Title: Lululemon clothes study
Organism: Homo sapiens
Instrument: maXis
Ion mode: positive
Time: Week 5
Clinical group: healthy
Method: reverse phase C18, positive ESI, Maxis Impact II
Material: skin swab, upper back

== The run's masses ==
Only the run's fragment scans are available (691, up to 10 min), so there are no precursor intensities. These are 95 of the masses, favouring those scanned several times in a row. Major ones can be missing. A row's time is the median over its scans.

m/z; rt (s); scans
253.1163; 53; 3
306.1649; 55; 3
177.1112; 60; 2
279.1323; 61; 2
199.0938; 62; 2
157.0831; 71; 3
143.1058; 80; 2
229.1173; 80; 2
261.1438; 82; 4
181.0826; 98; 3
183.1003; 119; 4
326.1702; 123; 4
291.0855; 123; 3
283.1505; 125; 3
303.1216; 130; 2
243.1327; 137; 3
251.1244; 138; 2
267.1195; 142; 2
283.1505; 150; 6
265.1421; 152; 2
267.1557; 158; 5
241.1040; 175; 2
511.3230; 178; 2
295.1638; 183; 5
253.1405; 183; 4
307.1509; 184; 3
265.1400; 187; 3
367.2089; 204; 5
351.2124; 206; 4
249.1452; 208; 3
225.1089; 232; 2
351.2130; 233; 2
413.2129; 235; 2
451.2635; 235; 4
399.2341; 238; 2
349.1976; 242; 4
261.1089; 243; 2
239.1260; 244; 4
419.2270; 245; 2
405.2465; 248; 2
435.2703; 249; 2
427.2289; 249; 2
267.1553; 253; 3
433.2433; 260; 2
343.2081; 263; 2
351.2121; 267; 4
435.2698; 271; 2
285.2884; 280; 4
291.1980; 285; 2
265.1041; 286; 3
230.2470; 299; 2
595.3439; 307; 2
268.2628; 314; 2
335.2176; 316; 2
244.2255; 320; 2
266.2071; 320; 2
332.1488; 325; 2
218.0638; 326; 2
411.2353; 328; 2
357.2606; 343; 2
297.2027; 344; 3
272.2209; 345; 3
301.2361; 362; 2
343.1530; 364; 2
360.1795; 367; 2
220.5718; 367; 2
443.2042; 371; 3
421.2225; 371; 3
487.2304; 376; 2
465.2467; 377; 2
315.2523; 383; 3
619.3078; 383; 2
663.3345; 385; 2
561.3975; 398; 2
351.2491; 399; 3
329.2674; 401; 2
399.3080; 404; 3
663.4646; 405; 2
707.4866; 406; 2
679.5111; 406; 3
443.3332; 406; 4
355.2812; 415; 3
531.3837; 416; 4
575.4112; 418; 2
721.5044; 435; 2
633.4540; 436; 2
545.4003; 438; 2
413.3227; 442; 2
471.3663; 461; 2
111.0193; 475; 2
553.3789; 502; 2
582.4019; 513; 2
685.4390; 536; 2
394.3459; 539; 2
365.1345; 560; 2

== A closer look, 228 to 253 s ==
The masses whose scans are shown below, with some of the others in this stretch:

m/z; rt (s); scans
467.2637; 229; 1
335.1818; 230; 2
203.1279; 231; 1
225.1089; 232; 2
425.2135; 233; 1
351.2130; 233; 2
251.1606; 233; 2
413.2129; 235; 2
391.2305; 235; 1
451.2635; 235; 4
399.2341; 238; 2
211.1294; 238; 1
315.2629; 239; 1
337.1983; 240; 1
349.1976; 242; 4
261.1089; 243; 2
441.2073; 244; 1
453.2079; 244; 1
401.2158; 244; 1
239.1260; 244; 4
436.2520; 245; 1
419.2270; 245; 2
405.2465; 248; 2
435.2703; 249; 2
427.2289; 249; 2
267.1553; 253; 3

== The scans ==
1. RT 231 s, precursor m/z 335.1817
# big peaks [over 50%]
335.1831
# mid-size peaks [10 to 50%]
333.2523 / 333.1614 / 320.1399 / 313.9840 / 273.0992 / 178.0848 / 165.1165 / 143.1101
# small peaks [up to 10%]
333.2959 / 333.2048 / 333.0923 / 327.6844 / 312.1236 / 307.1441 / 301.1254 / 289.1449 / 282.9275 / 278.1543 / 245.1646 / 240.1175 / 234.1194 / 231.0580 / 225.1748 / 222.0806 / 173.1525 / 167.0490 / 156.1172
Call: Ion formula probably C17H28NaO5+. Another ion of the same compound would help confirm this.

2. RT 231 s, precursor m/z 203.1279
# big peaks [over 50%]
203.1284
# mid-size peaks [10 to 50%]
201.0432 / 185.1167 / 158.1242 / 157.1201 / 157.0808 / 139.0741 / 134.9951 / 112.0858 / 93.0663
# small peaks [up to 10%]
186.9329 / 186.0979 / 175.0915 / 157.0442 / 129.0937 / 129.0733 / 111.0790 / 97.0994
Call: Ion formula probably C10H19O4+.

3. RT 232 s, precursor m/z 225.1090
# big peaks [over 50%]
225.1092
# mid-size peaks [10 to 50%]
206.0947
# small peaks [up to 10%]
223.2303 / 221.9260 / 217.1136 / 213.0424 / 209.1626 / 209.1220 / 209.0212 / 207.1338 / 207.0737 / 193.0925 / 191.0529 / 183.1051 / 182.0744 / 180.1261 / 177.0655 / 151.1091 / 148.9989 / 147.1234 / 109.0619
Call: Ion formula probably C10H18NaO4+. Another ion of the same compound would help confirm this.

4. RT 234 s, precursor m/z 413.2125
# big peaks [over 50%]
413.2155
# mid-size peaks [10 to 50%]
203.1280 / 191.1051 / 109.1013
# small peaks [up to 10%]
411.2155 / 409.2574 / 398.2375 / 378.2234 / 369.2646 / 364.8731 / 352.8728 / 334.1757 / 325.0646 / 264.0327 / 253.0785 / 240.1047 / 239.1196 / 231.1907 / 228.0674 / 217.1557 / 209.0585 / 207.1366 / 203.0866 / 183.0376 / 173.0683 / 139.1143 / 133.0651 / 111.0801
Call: Ion formula probably C20H32F2NaO5+. Another ion of the same compound would help confirm this.

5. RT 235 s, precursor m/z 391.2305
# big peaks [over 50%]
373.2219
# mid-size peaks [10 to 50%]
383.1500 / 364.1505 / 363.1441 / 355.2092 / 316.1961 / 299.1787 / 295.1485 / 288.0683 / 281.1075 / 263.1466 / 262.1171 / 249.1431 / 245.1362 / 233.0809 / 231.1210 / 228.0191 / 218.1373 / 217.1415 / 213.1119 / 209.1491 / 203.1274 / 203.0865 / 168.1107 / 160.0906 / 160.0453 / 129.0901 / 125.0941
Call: Composition C19H35O8+; not identified further. A better scan would help confirm this.

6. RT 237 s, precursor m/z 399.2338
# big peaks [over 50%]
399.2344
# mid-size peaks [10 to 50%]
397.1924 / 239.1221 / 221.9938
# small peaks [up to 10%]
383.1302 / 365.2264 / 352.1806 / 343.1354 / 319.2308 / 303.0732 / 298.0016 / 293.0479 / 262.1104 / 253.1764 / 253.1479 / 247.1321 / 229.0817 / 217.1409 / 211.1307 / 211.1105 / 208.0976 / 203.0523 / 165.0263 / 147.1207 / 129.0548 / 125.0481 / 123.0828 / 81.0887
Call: Ion formula probably C19H36NaO7+. Another ion of the same compound would help confirm this.

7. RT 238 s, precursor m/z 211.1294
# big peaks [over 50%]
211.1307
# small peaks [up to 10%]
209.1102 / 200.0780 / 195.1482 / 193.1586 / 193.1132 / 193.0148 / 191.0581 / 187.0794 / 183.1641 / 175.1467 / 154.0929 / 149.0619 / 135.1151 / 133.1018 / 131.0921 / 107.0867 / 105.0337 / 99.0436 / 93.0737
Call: Composition C10H20NaO3+; not identified further. Another ion of the same compound would help confirm this.

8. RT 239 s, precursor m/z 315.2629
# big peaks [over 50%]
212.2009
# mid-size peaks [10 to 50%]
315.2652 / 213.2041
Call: Composition C17H35N2O3+; not identified further. A better scan would help confirm this.
Peak formulas, by exact mass: 212.2009 C13H26NO+ | 315.2652 precursor
Candidates for C17H34N2O3 [M+H]+, with the chance of each: 2-[3-(decanoylamino)propyl-dimethylazaniumyl]acetate, CCCCCCCCCC(=O)NCCC[N+](C)(C)CC(=O)[O-], p=48% | other, p=52%

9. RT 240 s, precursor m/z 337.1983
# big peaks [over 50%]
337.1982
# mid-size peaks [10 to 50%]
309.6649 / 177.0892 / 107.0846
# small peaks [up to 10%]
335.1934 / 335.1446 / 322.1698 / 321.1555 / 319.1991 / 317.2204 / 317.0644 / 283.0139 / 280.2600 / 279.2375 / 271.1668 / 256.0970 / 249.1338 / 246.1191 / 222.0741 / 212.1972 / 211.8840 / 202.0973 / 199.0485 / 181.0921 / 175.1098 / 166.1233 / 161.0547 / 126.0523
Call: Ion formula probably C15H25N6O3+. A better scan would help confirm this.

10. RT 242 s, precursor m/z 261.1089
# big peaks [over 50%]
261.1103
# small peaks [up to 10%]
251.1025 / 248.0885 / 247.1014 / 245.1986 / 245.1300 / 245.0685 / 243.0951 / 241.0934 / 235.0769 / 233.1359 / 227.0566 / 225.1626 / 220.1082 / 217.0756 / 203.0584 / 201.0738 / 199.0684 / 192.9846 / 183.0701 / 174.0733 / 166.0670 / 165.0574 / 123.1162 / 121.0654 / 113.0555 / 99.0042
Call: Ion formula probably C13H18NaO4+. Another ion of the same compound would help confirm this.

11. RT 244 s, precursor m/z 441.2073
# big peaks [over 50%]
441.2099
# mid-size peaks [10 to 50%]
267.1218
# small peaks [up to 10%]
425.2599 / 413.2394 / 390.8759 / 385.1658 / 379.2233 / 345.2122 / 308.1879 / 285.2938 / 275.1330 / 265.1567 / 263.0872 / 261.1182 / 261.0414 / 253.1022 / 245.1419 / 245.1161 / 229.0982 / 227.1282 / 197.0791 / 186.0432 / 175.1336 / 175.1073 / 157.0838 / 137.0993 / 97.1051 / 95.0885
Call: Ion formula probably C20H34NaO9+. Another ion of the same compound would help confirm this.

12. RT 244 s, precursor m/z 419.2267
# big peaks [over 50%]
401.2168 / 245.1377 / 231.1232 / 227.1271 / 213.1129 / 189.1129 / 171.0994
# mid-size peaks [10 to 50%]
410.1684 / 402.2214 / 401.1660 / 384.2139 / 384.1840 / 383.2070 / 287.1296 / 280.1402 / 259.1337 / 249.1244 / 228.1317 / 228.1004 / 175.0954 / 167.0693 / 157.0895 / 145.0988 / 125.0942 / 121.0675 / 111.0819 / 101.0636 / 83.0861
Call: Ion formula probably C20H35O9+.
Peak formulas, by exact mass: 83.0861 C6H11+ | 111.0819 C7H11O+ | 167.0693 C9H11O3+ | 175.0954 C8H15O4+ | 189.1129 C9H17O4+ | 213.1129 C11H17O4+ | 227.1271 C12H19O4+ | 231.1232 C11H19O5+ | 245.1377 C12H21O5+ | 287.1296 C17H19O4+ | 383.2070 C20H31O7+ (2 H2O lost) | 401.2168 C20H33O8+ (H2O lost)

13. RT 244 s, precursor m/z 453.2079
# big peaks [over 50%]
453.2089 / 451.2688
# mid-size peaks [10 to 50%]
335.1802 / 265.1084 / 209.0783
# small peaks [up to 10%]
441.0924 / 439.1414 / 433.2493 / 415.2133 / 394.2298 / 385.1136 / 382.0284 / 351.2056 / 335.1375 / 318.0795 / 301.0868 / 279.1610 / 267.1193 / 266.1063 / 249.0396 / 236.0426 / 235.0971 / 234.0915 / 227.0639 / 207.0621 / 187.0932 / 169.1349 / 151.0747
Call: C21H34NaO9+; most likely C21H34O9 as [M+Na]+. No structure assigned. Another ion of the same compound would help confirm this.
Peak formulas, by exact mass: 187.0932 C7H16NaO4+ | 207.0621 C9H12NaO4+ | 209.0783 C9H14NaO4+ | 235.0971 C13H15O4+ | 265.1084 C14H17O5+ | 267.1193 C12H20NaO5+ | 279.1610 C16H23O4+ | 301.0868 C11H18NaO8+ | 335.1375 C14H23O9+ | 335.1802 C17H28NaO5+ | 351.2056 C16H31O8+ | 453.2089 precursor

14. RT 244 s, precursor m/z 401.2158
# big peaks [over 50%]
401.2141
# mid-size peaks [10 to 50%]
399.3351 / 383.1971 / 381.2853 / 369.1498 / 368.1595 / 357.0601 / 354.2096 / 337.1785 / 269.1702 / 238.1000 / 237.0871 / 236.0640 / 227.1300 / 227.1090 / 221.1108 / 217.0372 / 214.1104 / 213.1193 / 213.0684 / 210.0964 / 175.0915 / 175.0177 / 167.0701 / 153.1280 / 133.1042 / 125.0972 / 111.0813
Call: Ion formula probably C20H33O8+. Another ion of the same compound would help confirm this. Much of the strong signal is not assigned to this ion.

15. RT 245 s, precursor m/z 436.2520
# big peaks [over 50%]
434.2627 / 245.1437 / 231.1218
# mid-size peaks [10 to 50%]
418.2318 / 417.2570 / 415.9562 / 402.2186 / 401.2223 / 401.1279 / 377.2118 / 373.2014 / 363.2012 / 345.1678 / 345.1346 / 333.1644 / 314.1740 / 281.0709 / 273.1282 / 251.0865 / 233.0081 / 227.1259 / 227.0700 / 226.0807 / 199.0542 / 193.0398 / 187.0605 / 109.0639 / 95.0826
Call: Composition C20H38NO9+; not identified further. A better scan would help confirm this.

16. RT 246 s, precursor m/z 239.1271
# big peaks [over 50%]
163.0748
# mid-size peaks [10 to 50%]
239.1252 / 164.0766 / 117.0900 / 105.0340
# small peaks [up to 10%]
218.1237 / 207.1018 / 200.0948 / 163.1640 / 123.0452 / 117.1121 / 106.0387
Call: C13H19O4+; most likely C13H18O4 as [M+H]+. No structure assigned. A better scan would help confirm this.
Peak formulas, by exact mass: 105.0340 C7H5O+ | 117.0900 C6H13O2+ | 123.0452 C7H7O2+ | 163.0748 C10H11O2+ (C3H8O2 lost) | 207.1018 C12H15O3+ (CH4O lost) | 239.1252 precursor
Candidates for C13H18O4 [M+H]+, with the chance of each: 1-(2-hydroxypropoxy)propan-2-yl benzoate, CC(O)COCC(C)OC(=O)c1ccccc1, p=17% | 1-(1-hydroxypropan-2-yloxy)propan-2-yl benzoate, CC(CO)OCC(C)OC(=O)c1ccccc1, p=8% | 2-(2-hydroxypropoxy)propyl benzoate, CC(O)COC(C)COC(=O)c1ccccc1, p=8% | 3-(3-hydroxypropoxy)propyl benzoate, O=C(OCCCOCCCO)c1ccccc1, p=5% | 2-(1-hydroxypropan-2-yloxy)propyl benzoate, CC(CO)OC(C)COC(=O)c1ccccc1, p=4% | other, p=58%

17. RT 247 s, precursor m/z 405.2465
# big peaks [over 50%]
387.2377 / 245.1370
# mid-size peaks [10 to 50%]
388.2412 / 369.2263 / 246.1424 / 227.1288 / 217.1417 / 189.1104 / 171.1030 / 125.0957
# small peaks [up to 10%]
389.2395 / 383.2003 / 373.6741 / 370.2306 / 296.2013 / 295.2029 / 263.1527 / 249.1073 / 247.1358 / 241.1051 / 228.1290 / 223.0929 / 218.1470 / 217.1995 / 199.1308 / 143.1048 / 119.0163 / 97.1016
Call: Ion formula probably C20H37O8+.
Peak formulas, by exact mass: 97.1016 C7H13+ | 125.0957 C8H13O+ | 143.1048 C8H15O2+ | 171.1030 C9H15O3+ | 189.1104 C9H17O4+ | 199.1308 C11H19O3+ | 217.1417 C11H21O4+ | 227.1288 C12H19O4+ | 245.1370 C12H21O5+ | 369.2263 C20H33O6+ (2 H2O lost) | 387.2377 C20H35O7+ (H2O lost)

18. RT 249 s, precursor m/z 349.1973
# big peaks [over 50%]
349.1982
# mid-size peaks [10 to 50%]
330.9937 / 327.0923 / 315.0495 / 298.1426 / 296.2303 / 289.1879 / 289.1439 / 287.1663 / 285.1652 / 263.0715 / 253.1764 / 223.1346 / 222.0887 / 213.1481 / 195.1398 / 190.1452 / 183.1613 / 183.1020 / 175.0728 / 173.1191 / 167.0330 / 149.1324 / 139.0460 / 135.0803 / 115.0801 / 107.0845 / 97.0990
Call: Ion formula probably C20H29O5+. A better scan would help confirm this. Much of the strong signal is not assigned to this ion.

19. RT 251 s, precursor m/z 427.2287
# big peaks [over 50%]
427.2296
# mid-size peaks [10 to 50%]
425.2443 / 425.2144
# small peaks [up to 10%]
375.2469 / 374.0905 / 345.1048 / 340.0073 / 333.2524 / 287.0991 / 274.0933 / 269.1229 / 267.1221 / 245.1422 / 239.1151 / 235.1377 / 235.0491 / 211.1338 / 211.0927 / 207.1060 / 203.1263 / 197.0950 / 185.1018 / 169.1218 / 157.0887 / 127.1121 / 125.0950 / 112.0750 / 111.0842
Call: Composition C20H36NaO8+; not identified further. Another ion of the same compound would help confirm this.

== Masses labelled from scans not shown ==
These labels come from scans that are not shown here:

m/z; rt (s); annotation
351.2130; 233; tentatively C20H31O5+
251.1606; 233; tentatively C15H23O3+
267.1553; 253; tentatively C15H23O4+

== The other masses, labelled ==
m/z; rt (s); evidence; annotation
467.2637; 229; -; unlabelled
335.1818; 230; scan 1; tentatively C17H28NaO5+
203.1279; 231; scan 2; tentatively C10H19O4+
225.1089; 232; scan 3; tentatively C10H18NaO4+
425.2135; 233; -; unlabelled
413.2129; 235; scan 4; tentatively C20H32F2NaO5+
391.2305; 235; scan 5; probably C19H35O8+
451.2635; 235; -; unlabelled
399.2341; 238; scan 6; tentatively C19H36NaO7+
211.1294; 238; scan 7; probably C10H20NaO3+
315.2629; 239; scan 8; probably C17H35N2O3+
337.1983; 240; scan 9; tentatively C15H25N6O3+
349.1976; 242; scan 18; tentatively C20H29O5+ (the spectrum may be mixed)
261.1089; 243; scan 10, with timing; probably [M+Na]+ of the molecule that gives 239.1260 (C13H18O4)
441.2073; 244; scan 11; tentatively C20H34NaO9+
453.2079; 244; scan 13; probably C21H34O9 [M+Na]+
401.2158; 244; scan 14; tentatively C20H33O8+ (the spectrum may be mixed)
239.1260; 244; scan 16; probably C13H18O4 [M+H]+
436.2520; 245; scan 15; probably C20H38NO9+
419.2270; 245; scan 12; tentatively C20H35O9+
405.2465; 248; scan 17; tentatively C20H37O8+
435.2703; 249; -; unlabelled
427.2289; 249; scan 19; probably C20H36NaO8+

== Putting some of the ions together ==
- At 244 s, 2 masses probably come from one molecule, C13H18O4: 239.1260 [M+H]+ and 261.1089 [M+Na]+.